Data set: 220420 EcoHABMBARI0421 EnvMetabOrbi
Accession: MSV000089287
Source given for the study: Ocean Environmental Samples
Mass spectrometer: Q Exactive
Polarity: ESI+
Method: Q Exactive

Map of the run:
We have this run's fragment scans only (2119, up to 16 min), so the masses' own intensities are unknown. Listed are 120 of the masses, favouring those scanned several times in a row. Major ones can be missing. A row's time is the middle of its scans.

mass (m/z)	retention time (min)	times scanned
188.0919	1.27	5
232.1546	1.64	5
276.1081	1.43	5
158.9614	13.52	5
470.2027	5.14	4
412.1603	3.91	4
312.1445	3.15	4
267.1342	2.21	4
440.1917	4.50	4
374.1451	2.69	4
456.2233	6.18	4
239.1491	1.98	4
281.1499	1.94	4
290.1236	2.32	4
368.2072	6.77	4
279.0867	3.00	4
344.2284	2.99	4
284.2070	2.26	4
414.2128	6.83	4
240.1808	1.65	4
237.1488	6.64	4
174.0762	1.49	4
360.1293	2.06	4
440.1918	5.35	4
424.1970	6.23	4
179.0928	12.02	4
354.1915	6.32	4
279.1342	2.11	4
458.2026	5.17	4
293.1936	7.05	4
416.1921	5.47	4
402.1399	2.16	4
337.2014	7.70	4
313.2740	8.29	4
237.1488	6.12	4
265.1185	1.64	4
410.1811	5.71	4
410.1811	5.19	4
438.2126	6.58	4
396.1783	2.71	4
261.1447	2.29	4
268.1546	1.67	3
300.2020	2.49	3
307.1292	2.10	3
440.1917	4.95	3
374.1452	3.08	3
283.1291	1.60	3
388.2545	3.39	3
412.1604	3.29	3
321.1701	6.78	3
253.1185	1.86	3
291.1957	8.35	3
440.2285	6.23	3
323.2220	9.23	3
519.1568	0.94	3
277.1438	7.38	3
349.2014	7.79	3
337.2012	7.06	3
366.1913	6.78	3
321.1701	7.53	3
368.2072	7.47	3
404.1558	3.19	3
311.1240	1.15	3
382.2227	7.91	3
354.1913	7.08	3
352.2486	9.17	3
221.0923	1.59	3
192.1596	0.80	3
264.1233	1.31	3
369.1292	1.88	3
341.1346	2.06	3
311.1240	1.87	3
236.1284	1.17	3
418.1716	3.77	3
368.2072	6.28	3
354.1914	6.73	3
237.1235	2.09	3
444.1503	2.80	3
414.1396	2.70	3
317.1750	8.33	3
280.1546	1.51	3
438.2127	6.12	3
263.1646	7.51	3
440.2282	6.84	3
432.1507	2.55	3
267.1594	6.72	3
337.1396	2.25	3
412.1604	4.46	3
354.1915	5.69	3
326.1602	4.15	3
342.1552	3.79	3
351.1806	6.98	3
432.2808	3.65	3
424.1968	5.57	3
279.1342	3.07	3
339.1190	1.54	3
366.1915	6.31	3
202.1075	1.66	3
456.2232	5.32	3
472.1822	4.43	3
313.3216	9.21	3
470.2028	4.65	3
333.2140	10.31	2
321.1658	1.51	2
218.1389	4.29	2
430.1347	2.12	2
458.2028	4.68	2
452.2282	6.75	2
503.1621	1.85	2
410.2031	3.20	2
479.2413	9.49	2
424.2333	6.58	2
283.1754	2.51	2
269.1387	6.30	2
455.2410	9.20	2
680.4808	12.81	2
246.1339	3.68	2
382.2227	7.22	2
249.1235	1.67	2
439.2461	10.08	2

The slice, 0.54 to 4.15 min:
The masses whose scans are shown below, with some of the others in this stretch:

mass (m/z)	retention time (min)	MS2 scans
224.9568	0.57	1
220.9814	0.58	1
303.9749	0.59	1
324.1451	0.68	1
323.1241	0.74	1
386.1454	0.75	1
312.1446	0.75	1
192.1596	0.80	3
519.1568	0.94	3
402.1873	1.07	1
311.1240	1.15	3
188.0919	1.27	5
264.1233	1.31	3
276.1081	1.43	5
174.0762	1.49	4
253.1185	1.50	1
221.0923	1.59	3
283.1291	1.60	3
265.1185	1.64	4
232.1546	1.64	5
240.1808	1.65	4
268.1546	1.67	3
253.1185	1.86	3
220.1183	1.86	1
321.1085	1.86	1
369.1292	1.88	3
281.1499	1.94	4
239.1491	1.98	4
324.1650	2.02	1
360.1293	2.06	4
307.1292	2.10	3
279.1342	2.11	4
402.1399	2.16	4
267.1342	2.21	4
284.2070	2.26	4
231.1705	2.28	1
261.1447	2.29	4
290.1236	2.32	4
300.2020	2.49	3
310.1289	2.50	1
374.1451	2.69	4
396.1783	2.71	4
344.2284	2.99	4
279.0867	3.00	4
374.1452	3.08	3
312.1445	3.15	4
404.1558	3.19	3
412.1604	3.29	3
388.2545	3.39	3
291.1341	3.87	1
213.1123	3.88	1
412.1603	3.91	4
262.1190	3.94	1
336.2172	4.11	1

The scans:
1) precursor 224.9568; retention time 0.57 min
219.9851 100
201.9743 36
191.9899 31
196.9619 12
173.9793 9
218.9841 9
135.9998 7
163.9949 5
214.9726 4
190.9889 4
Reads as inorganic or metal-containing ion. (p = 0.80)

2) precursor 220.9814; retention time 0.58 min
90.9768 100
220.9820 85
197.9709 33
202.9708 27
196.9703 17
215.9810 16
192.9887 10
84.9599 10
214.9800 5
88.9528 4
Reads as inorganic or metal-containing ion. (p = 0.80)

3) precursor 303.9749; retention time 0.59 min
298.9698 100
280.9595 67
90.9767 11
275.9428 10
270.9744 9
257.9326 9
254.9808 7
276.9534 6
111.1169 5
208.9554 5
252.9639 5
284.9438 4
Reads as inorganic or metal-containing ion. (p = 0.65)

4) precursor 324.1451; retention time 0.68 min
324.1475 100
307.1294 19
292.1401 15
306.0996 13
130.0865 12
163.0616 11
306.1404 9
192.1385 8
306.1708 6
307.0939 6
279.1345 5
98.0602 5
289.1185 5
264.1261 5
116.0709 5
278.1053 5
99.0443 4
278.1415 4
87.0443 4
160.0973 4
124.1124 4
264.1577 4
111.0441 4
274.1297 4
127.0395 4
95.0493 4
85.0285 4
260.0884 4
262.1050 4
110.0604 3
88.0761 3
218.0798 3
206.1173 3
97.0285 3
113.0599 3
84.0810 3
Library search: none. Formula: undetermined. Small ions: 160.0973 C7H14NO3+, 130.0865 C6H12NO2+, 127.0395 C6H7O3+, 124.1124 C8H14N+, 116.0709 C5H10NO2+, 113.0599 C6H9O2+, 111.0441 C6H7O2+, 110.0604 C6H8NO+, 99.0443 C5H7O2+, 98.0602 C5H8NO+, 97.0285 C5H5O2+, 95.0493 C6H7O+, 88.0761 C4H10NO+, 87.0443 C4H7O2+, 85.0285 C4H5O2+, 84.0810 C5H10N+.

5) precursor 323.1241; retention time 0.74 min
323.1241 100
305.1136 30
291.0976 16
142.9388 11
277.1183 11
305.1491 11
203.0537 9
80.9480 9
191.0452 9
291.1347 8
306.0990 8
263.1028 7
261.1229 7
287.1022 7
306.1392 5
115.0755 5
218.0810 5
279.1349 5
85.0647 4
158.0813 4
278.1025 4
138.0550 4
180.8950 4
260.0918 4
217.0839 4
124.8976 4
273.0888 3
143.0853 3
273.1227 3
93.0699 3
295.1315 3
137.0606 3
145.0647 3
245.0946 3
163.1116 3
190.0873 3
Tentative composition C15H19N2O6+. (p = 0.86).
Peaks: m/z 323.1241 C15H19N2O6+ (precursor) | m/z 305.1136 C15H17N2O5+ (loss of H2O) | m/z 291.0976 C14H15N2O5+ (loss of CH4O) | m/z 287.1022 C15H15N2O4+ (loss of 2 H2O) | m/z 279.1349 C14H19N2O4+ (loss of CO2) | m/z 278.1025 C14H16NO5+ (loss of CH3NO) | m/z 277.1183 C14H17N2O4+ (loss of CH2O2) | m/z 263.1028 C13H15N2O4+ (loss of C2H4O2) | m/z 261.1229 C14H17N2O3+ (loss of CH2O3) | m/z 260.0918 C14H14NO4+ (loss of CH5NO2) | m/z 218.0810 C12H12NO3+ | m/z 191.0452 C9H7N2O3+ | m/z 190.0873 C11H12NO2+ | m/z 163.1116 C11H15O+ | m/z 158.0813 C7H12NO3+ | m/z 145.0647 C10H9O+ | m/z 143.0853 C11H11+ | m/z 138.0550 C7H8NO2+ | m/z 137.0606 C8H9O2+ | m/z 115.0755 C6H11O2+ | m/z 93.0699 C7H9+ | m/z 85.0647 C5H9O+

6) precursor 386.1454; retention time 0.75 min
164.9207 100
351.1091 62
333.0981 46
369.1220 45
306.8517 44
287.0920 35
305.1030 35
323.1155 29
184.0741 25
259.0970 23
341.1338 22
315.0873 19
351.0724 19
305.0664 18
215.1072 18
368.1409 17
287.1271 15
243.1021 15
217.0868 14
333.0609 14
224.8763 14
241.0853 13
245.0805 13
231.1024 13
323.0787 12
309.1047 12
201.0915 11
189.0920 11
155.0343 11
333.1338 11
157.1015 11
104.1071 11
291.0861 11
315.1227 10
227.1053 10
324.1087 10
Ion C17H24NO9+, likely [M+NH4]+ of C17H20O9; structure open. (p = 0.90).
Peaks: m/z 351.1091 C17H19O8+ (loss of H2O + NH3) | m/z 333.0981 C17H17O7+ (loss of 2 H2O + NH3) | m/z 324.1087 C15H18NO7+ (loss of C2H6O2) | m/z 315.0873 C17H15O6+ | m/z 305.1030 C16H17O6+ | m/z 305.0664 C15H13O7+ | m/z 291.0861 C15H15O6+ | m/z 287.0920 C16H15O5+ | m/z 259.0970 C15H15O4+ | m/z 245.0805 C14H13O4+ | m/z 243.1021 C15H15O3+ | m/z 231.1024 C14H15O3+ | m/z 217.0868 C13H13O3+ | m/z 215.1072 C14H15O2+ | m/z 201.0915 C13H13O2+ | m/z 189.0920 C12H13O2+ | m/z 157.1015 C12H13+ | m/z 155.0343 C7H7O4+

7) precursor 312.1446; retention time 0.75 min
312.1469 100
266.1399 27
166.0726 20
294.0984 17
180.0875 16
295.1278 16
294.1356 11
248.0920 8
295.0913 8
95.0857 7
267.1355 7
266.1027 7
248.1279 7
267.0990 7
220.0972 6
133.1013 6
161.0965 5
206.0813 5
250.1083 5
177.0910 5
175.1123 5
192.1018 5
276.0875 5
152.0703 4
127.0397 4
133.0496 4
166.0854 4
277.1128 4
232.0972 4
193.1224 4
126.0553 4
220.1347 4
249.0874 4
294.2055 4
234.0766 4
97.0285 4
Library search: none. Formula: undetermined. Losses from the precursor: CH2O2 to 266.1399, C2H6O to 266.1027, CH2O2 + H2O to 248.1279, C6H10O4 to 166.0854. Small ions: 166.0726 C6H8N5O+, 133.1013 C10H13+, 133.0496 C5H9O4+, 126.0553 C6H8NO2+, 97.0285 C5H5O2+, 95.0857 C7H11+.

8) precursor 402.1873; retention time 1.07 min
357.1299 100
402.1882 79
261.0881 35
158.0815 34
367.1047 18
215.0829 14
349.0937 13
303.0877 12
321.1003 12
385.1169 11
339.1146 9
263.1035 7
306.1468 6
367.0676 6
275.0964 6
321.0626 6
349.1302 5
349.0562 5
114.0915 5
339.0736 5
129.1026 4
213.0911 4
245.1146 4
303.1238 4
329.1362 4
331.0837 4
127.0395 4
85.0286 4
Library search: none. Formula: undetermined. Losses from the precursor: C2H7N to 357.1299. Small ions: 158.0815 C7H12NO3+.

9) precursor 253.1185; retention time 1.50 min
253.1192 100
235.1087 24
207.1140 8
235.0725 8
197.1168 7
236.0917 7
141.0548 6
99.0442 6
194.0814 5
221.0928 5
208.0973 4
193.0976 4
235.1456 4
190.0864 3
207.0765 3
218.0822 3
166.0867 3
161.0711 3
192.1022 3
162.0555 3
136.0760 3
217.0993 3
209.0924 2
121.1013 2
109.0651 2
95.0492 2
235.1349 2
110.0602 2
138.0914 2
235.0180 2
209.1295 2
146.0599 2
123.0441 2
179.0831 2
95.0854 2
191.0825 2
Ion C12H17N2O4+, likely [M+H]+ of C12H16N2O4; structure open. (p = 0.79).
Peaks: m/z 253.1192 C12H17N2O4+ (precursor) | m/z 236.0917 C12H14NO4+ (loss of NH3) | m/z 235.1087 C12H15N2O3+ (loss of H2O) | m/z 221.0928 C11H13N2O3+ (loss of CH4O) | m/z 218.0822 C12H12NO3+ (loss of H2O + NH3) | m/z 209.1295 C11H17N2O2+ (loss of CO2) | m/z 209.0924 C10H13N2O3+ (loss of C2H4O) | m/z 208.0973 C11H14NO3+ (loss of CH3NO) | m/z 207.1140 C11H15N2O2+ (loss of CH2O2) | m/z 207.0765 C10H11N2O3+ (loss of C2H6O) | m/z 197.1168 C11H17O3+ (loss of CN2O) | m/z 194.0814 C10H12NO3+ (loss of C2H5NO) | m/z 193.0976 C10H13N2O2+ (loss of C2H4O2) | m/z 192.1022 C11H14NO2+ (loss of CH3NO2) | m/z 191.0825 C10H11N2O2+ (loss of C2H6O2) | m/z 190.0864 C11H12NO2+ (loss of CH5NO2) | m/z 166.0867 C9H12NO2+ (loss of C3H5NO2) | m/z 162.0555 C9H8NO2+ (loss of C3H9NO2) | m/z 161.0711 C9H9N2O+ (loss of C3H8O3) | m/z 146.0599 C9H8NO+ | m/z 141.0548 C7H9O3+ | m/z 138.0914 C8H12NO+ | m/z 136.0760 C8H10NO+ | m/z 123.0441 C7H7O2+ | m/z 121.1013 C9H13+ | m/z 110.0602 C6H8NO+ | m/z 109.0651 C7H9O+ | m/z 99.0442 C5H7O2+ | m/z 95.0854 C7H11+ | m/z 95.0492 C6H7O+

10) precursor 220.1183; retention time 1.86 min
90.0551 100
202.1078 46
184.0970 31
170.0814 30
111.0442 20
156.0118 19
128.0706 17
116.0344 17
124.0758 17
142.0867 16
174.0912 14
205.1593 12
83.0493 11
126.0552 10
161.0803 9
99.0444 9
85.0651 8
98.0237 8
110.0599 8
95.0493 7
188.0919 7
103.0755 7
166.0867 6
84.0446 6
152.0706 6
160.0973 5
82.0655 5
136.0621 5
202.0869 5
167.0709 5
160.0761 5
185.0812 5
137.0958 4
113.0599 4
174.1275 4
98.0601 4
[M+H]+ of C9H17NO5, probably pantothenic acid, CC(C)(CO)C(O)C(=O)NCCC(=O)O. (p = 0.78).
Peaks: m/z 202.1078 C9H16NO4+ (loss of H2O) | m/z 188.0919 C8H14NO4+ (loss of CH4O) | m/z 185.0812 C9H13O4+ (loss of H2O + NH3) | m/z 184.0970 C9H14NO3+ (loss of 2 H2O) | m/z 170.0814 C8H12NO3+ | m/z 167.0709 C9H11O3+ (loss of 2 H2O + NH3) | m/z 166.0867 C9H12NO2+ (loss of 3 H2O) | m/z 161.0803 C7H13O4+ (loss of C2H5NO) | m/z 160.0973 C7H14NO3+ (piece *CNC(=O)C(O)C(C)(C)CO) | m/z 152.0706 C8H10NO2+ | m/z 142.0867 C7H12NO2+ (loss of C2H6O3) | m/z 128.0706 C6H10NO2+ (loss of C3H8O3) | m/z 126.0552 C6H8NO2+ | m/z 124.0758 C7H10NO+ | m/z 116.0344 C4H6NO3+ (piece *C(=O)NCCC(=O)O) | m/z 113.0599 C6H9O2+ | m/z 111.0442 C6H7O2+ | m/z 110.0599 C6H8NO+ | m/z 103.0755 C5H11O2+ (piece *C(O)C(C)(C)CO) | m/z 99.0444 C5H7O2+ | m/z 98.0601 C5H8NO+ | m/z 98.0237 C4H4NO2+ | m/z 95.0493 C6H7O+ | m/z 90.0551 C3H8NO2+ | m/z 85.0651 C5H9O+ | m/z 84.0446 C4H6NO+ | m/z 83.0493 C5H7O+ | m/z 82.0655 C5H8N+
Possible structures for C9H17NO5 [M+H]+ (probability): 0.78 pantothenic acid, CC(C)(CO)C(O)C(=O)NCCC(=O)O | 0.08 2-[(2,4-dihydroxy-3,3-dimethylbutanoyl)amino]propanoic acid, CC(NC(=O)C(O)C(C)(C)CO)C(=O)O | 0.14 not listed

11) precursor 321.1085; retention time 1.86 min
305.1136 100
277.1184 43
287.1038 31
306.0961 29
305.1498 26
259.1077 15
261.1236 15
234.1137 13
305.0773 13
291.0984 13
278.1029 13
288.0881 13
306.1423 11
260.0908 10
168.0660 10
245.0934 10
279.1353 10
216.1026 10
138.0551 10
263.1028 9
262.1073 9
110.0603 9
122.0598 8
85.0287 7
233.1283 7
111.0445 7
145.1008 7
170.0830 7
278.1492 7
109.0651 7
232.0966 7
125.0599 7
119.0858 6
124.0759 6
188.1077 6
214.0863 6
Tentative composition C15H17N2O6+. This ion alone may not settle the call.

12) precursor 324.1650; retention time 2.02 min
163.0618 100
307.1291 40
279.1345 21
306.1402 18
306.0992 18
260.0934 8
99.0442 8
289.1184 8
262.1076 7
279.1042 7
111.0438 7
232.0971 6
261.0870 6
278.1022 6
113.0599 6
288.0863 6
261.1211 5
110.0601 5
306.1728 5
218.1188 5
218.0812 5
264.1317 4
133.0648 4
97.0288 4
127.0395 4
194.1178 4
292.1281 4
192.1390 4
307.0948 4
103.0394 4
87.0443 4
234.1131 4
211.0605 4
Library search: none. Formula: undetermined. Small ions: 113.0599 C6H9O2+, 111.0438 C6H7O2+, 110.0601 C6H8NO+, 99.0442 C5H7O2+.

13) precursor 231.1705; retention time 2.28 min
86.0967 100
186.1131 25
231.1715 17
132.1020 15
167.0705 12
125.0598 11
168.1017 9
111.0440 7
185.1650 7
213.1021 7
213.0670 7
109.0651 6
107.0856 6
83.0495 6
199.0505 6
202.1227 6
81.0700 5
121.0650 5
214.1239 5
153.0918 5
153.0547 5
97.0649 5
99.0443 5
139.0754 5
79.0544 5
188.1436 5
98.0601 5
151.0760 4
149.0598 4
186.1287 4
Ion C11H23N2O3+, likely [M+H]+ of C11H22N2O3; structure open. This scan alone may not settle the call. (p = 0.76).
Peaks: m/z 231.1715 C11H23N2O3+ (precursor) | m/z 186.1131 C9H16NO3+ (loss of C2H7N) | m/z 185.1650 C10H21N2O+ (loss of CH2O2) | m/z 168.1017 C9H14NO2+ | m/z 153.0918 C9H13O2+ | m/z 139.0754 C8H11O2+ | m/z 132.1020 C6H14NO2+ (loss of C5H9NO) | m/z 125.0598 C7H9O2+ | m/z 121.0650 C8H9O+ | m/z 111.0440 C6H7O2+ | m/z 109.0651 C7H9O+ | m/z 107.0856 C8H11+ | m/z 99.0443 C5H7O2+ | m/z 98.0601 C5H8NO+ | m/z 97.0649 C6H9O+ | m/z 86.0967 C5H12N+ | m/z 83.0495 C5H7O+ | m/z 81.0700 C6H9+ | m/z 79.0544 C6H7+

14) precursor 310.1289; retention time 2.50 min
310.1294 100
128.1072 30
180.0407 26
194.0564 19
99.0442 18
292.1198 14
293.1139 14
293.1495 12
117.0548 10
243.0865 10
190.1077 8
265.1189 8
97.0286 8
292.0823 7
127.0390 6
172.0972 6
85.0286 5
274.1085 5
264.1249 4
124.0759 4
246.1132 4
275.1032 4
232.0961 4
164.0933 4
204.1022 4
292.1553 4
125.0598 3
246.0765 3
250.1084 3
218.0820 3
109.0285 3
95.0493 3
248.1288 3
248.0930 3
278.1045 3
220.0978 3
Tentative composition C15H20NO6+. (p = 0.56).
Peaks: m/z 310.1294 C15H20NO6+ (precursor) | m/z 274.1085 C15H16NO4+ (loss of 2 H2O) | m/z 250.1084 C13H16NO4+ (loss of C2H4O2) | m/z 248.1288 C14H18NO3+ (loss of CH2O3) | m/z 248.0930 C13H14NO4+ (loss of C2H6O2) | m/z 246.1132 C14H16NO3+ (loss of CH2O2 + H2O) | m/z 246.0765 C13H12NO4+ | m/z 243.0865 C11H15O6+ (loss of C4H5N) | m/z 220.0978 C12H14NO3+ (loss of C3H6O3) | m/z 218.0820 C12H12NO3+ (loss of C3H8O3) | m/z 204.1022 C12H14NO2+ | m/z 190.1077 C8H16NO4+ | m/z 172.0972 C8H14NO3+ | m/z 128.1072 C7H14NO+ | m/z 127.0390 C6H7O3+ | m/z 125.0598 C7H9O2+ | m/z 124.0759 C7H10NO+ | m/z 117.0548 C5H9O3+ | m/z 109.0285 C6H5O2+ | m/z 99.0442 C5H7O2+ | m/z 97.0286 C5H5O2+ | m/z 95.0493 C6H7O+ | m/z 85.0286 C4H5O2+

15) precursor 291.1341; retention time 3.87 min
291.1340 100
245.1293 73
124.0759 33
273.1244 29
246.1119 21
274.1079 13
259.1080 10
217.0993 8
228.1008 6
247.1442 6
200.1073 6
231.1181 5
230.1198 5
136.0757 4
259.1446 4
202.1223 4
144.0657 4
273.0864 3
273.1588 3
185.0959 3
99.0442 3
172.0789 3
The ion is C15H19N2O4+. (p = 1.00).
Peaks: m/z 291.1340 C15H19N2O4+ (precursor) | m/z 274.1079 C15H16NO4+ (loss of NH3) | m/z 273.1244 C15H17N2O3+ (loss of H2O) | m/z 259.1080 C14H15N2O3+ (loss of CH4O) | m/z 247.1442 C14H19N2O2+ (loss of CO2) | m/z 246.1119 C14H16NO3+ (loss of CH3NO) | m/z 245.1293 C14H17N2O2+ (loss of CH2O2) | m/z 202.1223 C13H16NO+ (loss of C2H3NO3) | m/z 200.1073 C13H14NO+ (loss of C2H5NO3) | m/z 185.0959 C13H13O+ | m/z 144.0657 C6H10NO3+ | m/z 136.0757 C8H10NO+ | m/z 124.0759 C7H10NO+ | m/z 99.0442 C5H7O2+

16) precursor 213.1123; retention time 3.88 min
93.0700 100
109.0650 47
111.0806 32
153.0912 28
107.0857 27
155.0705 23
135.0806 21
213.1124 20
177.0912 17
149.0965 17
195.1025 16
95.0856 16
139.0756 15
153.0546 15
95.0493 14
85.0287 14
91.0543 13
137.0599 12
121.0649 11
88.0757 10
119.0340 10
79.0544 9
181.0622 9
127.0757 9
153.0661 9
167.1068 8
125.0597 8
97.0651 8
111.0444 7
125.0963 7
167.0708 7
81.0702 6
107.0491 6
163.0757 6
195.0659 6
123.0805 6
The ion is C11H17O4+. (p = 1.00).
Peaks: m/z 213.1124 C11H17O4+ (precursor) | m/z 195.1025 C11H15O3+ (loss of H2O) | m/z 177.0912 C11H13O2+ (loss of 2 H2O) | m/z 167.1068 C10H15O2+ (loss of CH2O2) | m/z 167.0708 C9H11O3+ (loss of C2H6O) | m/z 163.0757 C10H11O2+ | m/z 155.0705 C8H11O3+ (loss of C3H6O) | m/z 153.0912 C9H13O2+ (loss of C2H4O2) | m/z 153.0546 C8H9O3+ (loss of C3H8O) | m/z 149.0965 C10H13O+ (loss of CH2O2 + H2O) | m/z 139.0756 C8H11O2+ (loss of C3H6O2) | m/z 137.0599 C8H9O2+ (loss of C3H8O2) | m/z 135.0806 C9H11O+ (loss of C2H6O3) | m/z 127.0757 C7H11O2+ (loss of C4H6O2) | m/z 125.0963 C8H13O+ (loss of C3H4O3) | m/z 125.0597 C7H9O2+ (loss of C4H8O2) | m/z 123.0805 C8H11O+ (loss of C3H6O3) | m/z 121.0649 C8H9O+ (loss of C3H8O3) | m/z 119.0340 C4H7O4+ (loss of C7H10) | m/z 111.0806 C7H11O+ | m/z 111.0444 C6H7O2+ | m/z 109.0650 C7H9O+ | m/z 107.0857 C8H11+ | m/z 107.0491 C7H7O+ | m/z 97.0651 C6H9O+ | m/z 95.0856 C7H11+ | m/z 95.0493 C6H7O+ | m/z 93.0700 C7H9+ | m/z 91.0543 C7H7+ | m/z 85.0287 C4H5O2+ | m/z 81.0702 C6H9+ | m/z 79.0544 C6H7+

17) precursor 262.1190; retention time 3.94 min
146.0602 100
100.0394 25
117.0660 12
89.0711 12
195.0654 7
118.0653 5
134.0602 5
Ion C13H16N3O3+, likely [M+H]+ of C13H15N3O3; structure open. (p = 0.77).
Peaks: m/z 146.0602 C9H8NO+ | m/z 134.0602 C8H8NO+ | m/z 118.0653 C8H8N+ | m/z 117.0660 C4H9N2O2+ | m/z 100.0394 C4H6NO2+ | m/z 89.0711 C3H9N2O+

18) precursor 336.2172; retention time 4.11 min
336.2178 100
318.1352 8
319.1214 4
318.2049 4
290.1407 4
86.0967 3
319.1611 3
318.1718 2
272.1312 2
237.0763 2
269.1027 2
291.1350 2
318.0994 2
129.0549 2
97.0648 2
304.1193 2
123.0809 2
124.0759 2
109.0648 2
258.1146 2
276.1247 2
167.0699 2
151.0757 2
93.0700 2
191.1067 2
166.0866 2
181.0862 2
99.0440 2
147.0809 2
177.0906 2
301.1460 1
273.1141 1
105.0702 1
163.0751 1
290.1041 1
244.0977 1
Tentative composition C19H30NO4+.

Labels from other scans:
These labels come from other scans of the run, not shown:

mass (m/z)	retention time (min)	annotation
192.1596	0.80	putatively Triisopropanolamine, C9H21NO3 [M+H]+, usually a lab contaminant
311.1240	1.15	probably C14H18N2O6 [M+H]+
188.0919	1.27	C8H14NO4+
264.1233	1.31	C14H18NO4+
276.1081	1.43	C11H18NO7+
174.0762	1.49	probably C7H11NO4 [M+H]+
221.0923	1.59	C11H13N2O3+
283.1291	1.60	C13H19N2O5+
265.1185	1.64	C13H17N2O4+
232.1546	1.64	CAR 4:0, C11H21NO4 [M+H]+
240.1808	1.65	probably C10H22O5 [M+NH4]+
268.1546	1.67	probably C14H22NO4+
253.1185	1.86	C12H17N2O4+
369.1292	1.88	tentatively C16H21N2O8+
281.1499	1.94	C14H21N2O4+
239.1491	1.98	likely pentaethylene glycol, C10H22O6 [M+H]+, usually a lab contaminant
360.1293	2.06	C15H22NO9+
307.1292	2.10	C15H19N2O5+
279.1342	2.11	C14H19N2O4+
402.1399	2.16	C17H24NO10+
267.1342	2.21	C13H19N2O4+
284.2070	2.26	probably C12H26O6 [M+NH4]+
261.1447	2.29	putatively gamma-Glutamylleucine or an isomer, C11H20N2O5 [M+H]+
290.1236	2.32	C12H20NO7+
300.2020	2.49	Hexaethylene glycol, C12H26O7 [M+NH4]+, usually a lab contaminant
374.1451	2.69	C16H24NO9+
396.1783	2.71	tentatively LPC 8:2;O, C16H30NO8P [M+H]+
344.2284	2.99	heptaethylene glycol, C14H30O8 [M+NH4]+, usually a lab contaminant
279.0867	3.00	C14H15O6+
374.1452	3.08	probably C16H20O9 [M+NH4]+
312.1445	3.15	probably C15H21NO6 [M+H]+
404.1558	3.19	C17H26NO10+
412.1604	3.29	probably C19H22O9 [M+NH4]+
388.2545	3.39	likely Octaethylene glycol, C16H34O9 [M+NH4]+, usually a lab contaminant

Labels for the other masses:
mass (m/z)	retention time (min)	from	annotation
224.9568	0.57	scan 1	probably an inorganic or metal-containing ion
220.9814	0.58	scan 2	probably an inorganic or metal-containing ion
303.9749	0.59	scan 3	probably an inorganic or metal-containing ion
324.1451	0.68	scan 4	unknown
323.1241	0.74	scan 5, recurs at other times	tentatively C15H19N2O6+ (perhaps background, or a peak's tail)
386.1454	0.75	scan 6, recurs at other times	probably C17H20O9 [M+NH4]+ (perhaps background, or a peak's tail)
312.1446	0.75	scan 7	unknown
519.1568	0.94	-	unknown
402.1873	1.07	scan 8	unknown
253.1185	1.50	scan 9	probably C12H16N2O4 [M+H]+
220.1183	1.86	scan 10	likely pantothenic acid, C9H17NO5 [M+H]+
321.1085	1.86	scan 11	tentatively C15H17N2O6+
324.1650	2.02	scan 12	unknown
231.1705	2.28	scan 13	probably C11H22N2O3 [M+H]+
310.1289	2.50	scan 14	tentatively C15H20NO6+
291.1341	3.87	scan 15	C15H19N2O4+
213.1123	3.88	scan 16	C11H17O4+
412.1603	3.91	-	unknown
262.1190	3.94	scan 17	probably C13H15N3O3 [M+H]+
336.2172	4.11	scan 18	tentatively C19H30NO4+